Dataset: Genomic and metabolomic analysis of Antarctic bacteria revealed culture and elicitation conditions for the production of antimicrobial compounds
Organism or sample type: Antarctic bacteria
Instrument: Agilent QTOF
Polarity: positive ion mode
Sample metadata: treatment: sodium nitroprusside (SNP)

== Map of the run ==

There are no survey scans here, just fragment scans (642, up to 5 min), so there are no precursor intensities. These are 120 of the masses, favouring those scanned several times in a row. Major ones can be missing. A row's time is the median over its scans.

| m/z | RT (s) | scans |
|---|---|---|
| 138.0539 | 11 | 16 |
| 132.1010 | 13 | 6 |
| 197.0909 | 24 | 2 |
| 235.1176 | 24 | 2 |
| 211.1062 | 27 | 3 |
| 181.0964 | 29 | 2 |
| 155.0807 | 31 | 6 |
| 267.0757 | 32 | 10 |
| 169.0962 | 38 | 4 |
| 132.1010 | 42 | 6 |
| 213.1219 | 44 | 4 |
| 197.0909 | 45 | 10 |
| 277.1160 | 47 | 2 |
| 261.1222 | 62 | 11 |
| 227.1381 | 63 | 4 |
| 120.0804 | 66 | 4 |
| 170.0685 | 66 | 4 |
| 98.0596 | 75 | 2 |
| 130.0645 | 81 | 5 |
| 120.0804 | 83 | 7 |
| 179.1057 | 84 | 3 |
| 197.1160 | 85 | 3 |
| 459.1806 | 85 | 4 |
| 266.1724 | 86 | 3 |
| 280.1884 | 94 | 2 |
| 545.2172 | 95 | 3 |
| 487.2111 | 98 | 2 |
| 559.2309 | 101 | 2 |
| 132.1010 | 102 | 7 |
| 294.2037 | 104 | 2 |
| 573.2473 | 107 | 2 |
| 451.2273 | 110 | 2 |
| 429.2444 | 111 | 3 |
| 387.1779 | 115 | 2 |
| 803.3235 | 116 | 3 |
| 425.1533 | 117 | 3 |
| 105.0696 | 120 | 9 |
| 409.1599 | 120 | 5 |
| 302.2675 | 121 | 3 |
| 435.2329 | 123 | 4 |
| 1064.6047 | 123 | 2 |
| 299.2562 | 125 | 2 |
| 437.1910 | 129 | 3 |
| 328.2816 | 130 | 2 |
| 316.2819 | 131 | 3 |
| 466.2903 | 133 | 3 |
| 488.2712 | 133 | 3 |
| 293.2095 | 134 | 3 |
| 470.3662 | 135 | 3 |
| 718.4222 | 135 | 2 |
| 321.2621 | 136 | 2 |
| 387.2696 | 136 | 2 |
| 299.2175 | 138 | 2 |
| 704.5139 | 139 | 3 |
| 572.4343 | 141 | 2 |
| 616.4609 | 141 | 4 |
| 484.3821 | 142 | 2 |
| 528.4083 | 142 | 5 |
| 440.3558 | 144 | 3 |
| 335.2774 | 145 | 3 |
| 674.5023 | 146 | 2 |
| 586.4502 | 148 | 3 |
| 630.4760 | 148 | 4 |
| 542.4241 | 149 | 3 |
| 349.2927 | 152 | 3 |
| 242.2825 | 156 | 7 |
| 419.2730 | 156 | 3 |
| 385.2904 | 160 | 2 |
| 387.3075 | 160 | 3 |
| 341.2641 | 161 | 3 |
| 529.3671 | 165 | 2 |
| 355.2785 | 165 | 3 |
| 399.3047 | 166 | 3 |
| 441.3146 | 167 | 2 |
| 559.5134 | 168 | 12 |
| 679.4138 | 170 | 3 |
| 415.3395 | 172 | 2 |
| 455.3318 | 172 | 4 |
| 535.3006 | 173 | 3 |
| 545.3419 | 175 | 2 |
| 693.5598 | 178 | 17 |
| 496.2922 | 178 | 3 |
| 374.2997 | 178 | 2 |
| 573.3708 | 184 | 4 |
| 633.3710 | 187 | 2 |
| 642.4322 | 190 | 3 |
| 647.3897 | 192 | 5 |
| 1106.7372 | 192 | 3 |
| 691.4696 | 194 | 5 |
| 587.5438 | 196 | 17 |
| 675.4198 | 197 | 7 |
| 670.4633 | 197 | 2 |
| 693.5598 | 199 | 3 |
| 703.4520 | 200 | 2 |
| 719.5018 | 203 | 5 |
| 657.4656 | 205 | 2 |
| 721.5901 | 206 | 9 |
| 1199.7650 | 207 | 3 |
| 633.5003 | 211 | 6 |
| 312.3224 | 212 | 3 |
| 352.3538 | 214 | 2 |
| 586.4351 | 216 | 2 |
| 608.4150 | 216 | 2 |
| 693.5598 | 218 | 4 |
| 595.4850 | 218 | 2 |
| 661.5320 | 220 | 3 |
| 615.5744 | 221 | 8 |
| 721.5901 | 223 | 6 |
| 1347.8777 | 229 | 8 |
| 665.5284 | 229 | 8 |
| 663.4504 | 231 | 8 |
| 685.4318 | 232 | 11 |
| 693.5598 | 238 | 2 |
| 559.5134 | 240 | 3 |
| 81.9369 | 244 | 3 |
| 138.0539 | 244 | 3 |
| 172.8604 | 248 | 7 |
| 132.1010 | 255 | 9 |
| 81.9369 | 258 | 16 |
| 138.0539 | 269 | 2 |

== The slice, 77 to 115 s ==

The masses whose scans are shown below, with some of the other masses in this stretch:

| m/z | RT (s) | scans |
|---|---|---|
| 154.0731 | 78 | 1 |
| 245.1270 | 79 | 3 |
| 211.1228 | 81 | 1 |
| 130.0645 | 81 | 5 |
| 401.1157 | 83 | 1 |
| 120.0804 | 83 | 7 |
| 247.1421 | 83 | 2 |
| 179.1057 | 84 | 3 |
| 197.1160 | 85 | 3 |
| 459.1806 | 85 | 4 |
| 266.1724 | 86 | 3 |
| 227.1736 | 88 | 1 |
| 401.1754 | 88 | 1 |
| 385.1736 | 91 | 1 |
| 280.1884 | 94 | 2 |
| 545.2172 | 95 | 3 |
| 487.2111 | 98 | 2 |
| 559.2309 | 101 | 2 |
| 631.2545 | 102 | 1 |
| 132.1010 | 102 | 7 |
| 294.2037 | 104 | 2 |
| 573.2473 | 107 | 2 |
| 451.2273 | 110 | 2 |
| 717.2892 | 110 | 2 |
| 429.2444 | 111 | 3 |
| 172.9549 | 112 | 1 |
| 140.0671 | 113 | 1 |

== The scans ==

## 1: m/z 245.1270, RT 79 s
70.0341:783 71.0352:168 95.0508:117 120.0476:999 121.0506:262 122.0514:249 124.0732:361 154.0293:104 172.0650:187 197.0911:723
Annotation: Ion formula probably C14H17N2O2+. A better scan would help confirm this.

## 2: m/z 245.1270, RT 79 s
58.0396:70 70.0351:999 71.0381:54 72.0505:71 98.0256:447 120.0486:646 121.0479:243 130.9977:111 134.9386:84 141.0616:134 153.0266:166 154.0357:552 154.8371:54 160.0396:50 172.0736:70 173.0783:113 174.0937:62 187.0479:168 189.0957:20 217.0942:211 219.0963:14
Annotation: Ion formula probably C14H17N2O2+. A better scan would help confirm this. Much of the strong signal is not assigned to this ion.

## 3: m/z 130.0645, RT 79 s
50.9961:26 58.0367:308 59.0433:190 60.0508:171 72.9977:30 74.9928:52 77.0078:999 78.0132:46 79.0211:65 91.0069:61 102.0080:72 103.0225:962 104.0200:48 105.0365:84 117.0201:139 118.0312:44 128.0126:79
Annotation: Ion formula probably C9H8N+. A better scan would help confirm this.

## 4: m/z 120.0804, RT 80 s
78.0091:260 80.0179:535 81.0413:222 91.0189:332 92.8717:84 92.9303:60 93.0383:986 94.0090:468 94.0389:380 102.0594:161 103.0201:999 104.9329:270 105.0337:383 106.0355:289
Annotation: Ion formula probably C8H10N+. A better scan would help confirm this.

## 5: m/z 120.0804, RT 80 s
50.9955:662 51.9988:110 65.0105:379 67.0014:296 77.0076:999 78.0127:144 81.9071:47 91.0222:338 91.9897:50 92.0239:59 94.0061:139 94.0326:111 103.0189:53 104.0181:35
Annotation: Ion formula probably C8H10N+. A better scan would help confirm this. Much of the strong signal is not assigned to this ion.

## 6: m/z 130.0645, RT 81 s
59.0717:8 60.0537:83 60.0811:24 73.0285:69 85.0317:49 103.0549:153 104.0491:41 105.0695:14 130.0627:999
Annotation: Losses from the precursor: HCN to 103.0549. Low-mass fragments fit 73.0285 C3H5O2+. No formula scored well. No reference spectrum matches.

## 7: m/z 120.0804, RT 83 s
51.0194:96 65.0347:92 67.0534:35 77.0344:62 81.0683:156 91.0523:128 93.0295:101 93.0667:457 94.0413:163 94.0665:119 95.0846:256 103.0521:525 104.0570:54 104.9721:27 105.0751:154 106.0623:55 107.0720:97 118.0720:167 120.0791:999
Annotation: The ion is C8H10N+.

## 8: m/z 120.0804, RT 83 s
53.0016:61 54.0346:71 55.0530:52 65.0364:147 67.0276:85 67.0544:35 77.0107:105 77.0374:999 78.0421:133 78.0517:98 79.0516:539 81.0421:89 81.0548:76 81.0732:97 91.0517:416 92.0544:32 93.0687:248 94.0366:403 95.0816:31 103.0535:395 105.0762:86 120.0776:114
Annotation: The ion is C8H10N+. A better scan would help confirm this.

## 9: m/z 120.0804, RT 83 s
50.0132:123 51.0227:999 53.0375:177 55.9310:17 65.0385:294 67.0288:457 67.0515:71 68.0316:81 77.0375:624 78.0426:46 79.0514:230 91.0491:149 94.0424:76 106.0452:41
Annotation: The ion is C8H10N+. A better scan would help confirm this.
Fragment ions:
- 51.0227 C4H3+
- 53.0375 C4H5+
- 65.0385 C5H5+
- 77.0375 C6H5+

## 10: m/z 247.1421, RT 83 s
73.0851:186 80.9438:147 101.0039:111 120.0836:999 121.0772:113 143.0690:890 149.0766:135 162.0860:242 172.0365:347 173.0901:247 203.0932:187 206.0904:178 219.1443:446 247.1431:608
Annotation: Ion formula probably C14H19N2O2+. A better scan would help confirm this. Much of the strong signal is not assigned to this ion.

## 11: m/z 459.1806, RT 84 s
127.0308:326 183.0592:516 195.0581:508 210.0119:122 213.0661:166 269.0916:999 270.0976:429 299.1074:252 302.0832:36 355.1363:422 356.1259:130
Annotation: The ion is C19H32NaO11+. A better scan would help confirm this. Much of the strong signal is not assigned to this ion.

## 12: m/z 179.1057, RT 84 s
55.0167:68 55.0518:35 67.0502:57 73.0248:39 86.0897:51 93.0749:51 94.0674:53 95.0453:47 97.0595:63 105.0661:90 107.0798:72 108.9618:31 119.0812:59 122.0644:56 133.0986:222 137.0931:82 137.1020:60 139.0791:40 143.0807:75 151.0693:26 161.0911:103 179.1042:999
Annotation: Ion formula probably C11H15O2+.

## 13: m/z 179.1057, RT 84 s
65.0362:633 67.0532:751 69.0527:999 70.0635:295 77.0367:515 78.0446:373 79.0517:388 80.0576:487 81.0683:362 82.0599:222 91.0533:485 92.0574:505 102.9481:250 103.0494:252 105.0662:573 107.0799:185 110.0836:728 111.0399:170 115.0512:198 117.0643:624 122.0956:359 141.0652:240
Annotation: Low-mass fragments fit 70.0635 C4H8N+. No formula scored well. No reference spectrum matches.

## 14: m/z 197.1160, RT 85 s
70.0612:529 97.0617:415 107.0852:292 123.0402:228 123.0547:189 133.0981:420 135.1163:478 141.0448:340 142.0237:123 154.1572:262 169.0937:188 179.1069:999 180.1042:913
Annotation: Losses from the precursor: H2O to 179.1069. No formula scored well. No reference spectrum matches.

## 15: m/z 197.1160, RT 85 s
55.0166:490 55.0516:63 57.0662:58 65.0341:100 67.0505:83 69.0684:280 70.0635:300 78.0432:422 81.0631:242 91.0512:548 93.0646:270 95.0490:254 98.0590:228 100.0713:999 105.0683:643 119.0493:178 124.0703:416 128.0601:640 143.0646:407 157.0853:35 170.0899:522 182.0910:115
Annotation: Low-mass fragments fit 69.0684 C5H9+, 55.0166 C3H3O+. No formula scored well. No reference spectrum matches.

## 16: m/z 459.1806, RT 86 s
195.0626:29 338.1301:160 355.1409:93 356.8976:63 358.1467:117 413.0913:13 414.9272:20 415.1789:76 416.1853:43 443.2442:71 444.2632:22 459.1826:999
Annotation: Ion C19H32NaO11+, likely [M+Na]+ of C19H32O11; structure open. Class: Carboxylic acids and derivatives. A better scan would help confirm this.
Fragment ions:
- 355.1409 C17H23O8+
- 459.1826 C19H32NaO11+ (precursor)
Candidates for C19H32O11 [M+Na]+, with the chance of each:
- CC(O)CC(=O)OC(C)CC(=O)OC(C)CC(=O)OC(C)CC(=O)OCC(O)CO (35%)
- not listed (65%)

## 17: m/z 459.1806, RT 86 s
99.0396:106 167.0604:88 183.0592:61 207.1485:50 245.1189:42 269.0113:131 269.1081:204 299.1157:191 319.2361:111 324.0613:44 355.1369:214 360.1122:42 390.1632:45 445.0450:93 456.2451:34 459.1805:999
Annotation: The ion is C19H32NaO11+. A better scan would help confirm this.

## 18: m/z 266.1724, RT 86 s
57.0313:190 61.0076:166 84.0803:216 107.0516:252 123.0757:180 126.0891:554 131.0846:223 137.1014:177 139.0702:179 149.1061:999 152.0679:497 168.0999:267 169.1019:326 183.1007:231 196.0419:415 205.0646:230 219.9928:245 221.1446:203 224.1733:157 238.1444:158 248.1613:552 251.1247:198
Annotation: Ion formula probably C15H24NO3+. A better scan would help confirm this.

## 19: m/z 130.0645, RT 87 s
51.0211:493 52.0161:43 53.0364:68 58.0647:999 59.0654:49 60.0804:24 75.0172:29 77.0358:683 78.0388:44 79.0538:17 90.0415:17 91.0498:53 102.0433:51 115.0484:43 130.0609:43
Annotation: The ion is C9H8N+. A better scan would help confirm this.

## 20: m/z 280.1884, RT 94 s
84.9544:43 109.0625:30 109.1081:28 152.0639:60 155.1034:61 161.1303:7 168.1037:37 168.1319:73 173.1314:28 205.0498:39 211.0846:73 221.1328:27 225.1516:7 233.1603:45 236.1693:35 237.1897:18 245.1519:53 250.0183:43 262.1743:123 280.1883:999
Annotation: The ion is C16H26NO3+. A better scan would help confirm this.

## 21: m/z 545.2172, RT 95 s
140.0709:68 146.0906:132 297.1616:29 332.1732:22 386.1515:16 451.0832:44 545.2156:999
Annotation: The ion is C23H38NaO13+. A better scan would help confirm this.

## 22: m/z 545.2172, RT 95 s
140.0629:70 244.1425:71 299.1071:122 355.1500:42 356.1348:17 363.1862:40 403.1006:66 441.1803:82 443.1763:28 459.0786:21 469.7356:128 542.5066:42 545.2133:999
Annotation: The ion is C23H38NaO13+. A better scan would help confirm this.

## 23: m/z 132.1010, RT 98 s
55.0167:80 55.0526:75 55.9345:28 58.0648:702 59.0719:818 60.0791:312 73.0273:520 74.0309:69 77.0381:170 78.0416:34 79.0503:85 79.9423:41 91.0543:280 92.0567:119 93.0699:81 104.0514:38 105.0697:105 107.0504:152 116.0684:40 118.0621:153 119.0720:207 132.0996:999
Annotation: Losses from the precursor: C3H9N to 73.0273. Low-mass fragments fit 73.0273 C3H5O2+, 60.0791 C3H10N+, 58.0648 C3H8N+, 55.0526 C4H7+. Ranked ion formulas (unconfirmed): C6H14NO2+ 0.33. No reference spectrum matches.

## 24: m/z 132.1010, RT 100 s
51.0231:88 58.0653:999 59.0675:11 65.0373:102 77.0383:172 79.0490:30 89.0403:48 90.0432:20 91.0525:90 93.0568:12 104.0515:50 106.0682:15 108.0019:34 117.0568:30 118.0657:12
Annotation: The ion is C6H14NO2+. A better scan would help confirm this.
Fragment ions:
- 51.0231 C4H3+
- 58.0653 C3H8N+
- 65.0373 C5H5+

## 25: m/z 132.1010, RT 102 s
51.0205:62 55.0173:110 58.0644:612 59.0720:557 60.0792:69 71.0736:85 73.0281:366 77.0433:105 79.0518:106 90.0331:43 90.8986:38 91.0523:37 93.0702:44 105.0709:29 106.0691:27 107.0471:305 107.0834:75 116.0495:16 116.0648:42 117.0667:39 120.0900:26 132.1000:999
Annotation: Ion C6H14NO2+, likely [M+H]+ of C6H13NO2; structure open. A better scan would help confirm this.
Fragment ions:
- 55.0173 C3H3O+
- 58.0644 C3H8N+
- 60.0792 C3H10N+
- 73.0281 C3H5O2+
- 132.1000 C6H14NO2+ (precursor)

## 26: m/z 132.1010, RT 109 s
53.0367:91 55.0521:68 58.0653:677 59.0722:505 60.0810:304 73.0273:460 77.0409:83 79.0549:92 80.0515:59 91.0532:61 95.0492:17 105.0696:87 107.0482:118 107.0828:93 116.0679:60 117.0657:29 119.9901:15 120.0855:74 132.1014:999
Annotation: The ion is C6H14NO2+. A better scan would help confirm this.
Fragment ions:
- 58.0653 C3H8N+
- 60.0810 C3H10N+
- 73.0273 C3H5O2+
- 79.0549 C6H7+
- 132.1014 C6H14NO2+ (precursor)
Candidates, with the chance of each:
- (2-hydroxy-3-oxopropyl)-trimethylazanium, C[N+](C)(C)CC(O)C=O as [M]+ (17%)
- Beta-alanine betaine, C[N+](C)(C)CCC(=O)[O-] as [M+H]+ (13%)
- not listed (70%)

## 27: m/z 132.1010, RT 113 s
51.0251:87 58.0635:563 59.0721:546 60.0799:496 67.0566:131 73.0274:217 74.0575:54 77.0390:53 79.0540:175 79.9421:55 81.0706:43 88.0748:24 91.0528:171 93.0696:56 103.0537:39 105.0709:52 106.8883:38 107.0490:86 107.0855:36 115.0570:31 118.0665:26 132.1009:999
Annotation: The ion is C6H14NO2+. A better scan would help confirm this.
Fragment ions:
- 58.0635 C3H8N+
- 60.0799 C3H10N+
- 73.0274 C3H5O2+
- 79.0540 C6H7+
- 88.0748 C4H10NO+
- 132.1009 C6H14NO2+ (precursor)
Candidates, with the chance of each:
- (2-hydroxy-3-oxopropyl)-trimethylazanium, C[N+](C)(C)CC(O)C=O as [M]+ (17%)
- Beta-alanine betaine, C[N+](C)(C)CCC(=O)[O-] as [M+H]+ (13%)
- not listed (70%)

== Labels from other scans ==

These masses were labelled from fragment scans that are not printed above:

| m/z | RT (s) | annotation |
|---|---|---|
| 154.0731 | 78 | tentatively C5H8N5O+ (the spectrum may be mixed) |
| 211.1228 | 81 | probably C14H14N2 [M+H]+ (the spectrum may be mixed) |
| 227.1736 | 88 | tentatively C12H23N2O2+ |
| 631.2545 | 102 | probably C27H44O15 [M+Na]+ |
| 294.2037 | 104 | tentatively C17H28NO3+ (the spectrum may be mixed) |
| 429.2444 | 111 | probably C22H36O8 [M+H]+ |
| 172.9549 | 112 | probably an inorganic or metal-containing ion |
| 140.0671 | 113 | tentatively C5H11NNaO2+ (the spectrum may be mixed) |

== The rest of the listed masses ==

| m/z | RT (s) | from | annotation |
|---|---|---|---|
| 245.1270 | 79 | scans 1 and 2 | tentatively C14H17N2O2+ |
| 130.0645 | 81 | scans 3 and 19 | tentatively C9H8N+ |
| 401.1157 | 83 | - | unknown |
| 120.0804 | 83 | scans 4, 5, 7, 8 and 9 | tentatively C8H10N+ |
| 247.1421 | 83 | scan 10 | tentatively C14H19N2O2+ (the spectrum may be mixed) |
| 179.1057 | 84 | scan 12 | tentatively C11H15O2+ |
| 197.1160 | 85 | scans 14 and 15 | unknown |
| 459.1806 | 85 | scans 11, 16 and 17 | probably C19H32O11 [M+Na]+ |
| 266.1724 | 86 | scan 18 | tentatively C15H24NO3+ |
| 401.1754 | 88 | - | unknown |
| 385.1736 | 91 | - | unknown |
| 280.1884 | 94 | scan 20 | probably C16H26NO3+ |
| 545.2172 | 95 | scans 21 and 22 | probably C23H38NaO13+ |
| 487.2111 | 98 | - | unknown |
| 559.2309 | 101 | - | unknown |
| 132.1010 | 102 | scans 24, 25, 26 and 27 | probably C6H13NO2 [M+H]+ |
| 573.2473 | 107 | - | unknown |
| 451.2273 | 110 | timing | probably [M+Na]+ of the molecule that gives 429.2444 (C22H36O8) |
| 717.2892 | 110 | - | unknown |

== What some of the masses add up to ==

- At 111 s, 2 masses probably come from one molecule, C22H36O8: 429.2444 [M+H]+ and 451.2273 [M+Na]+.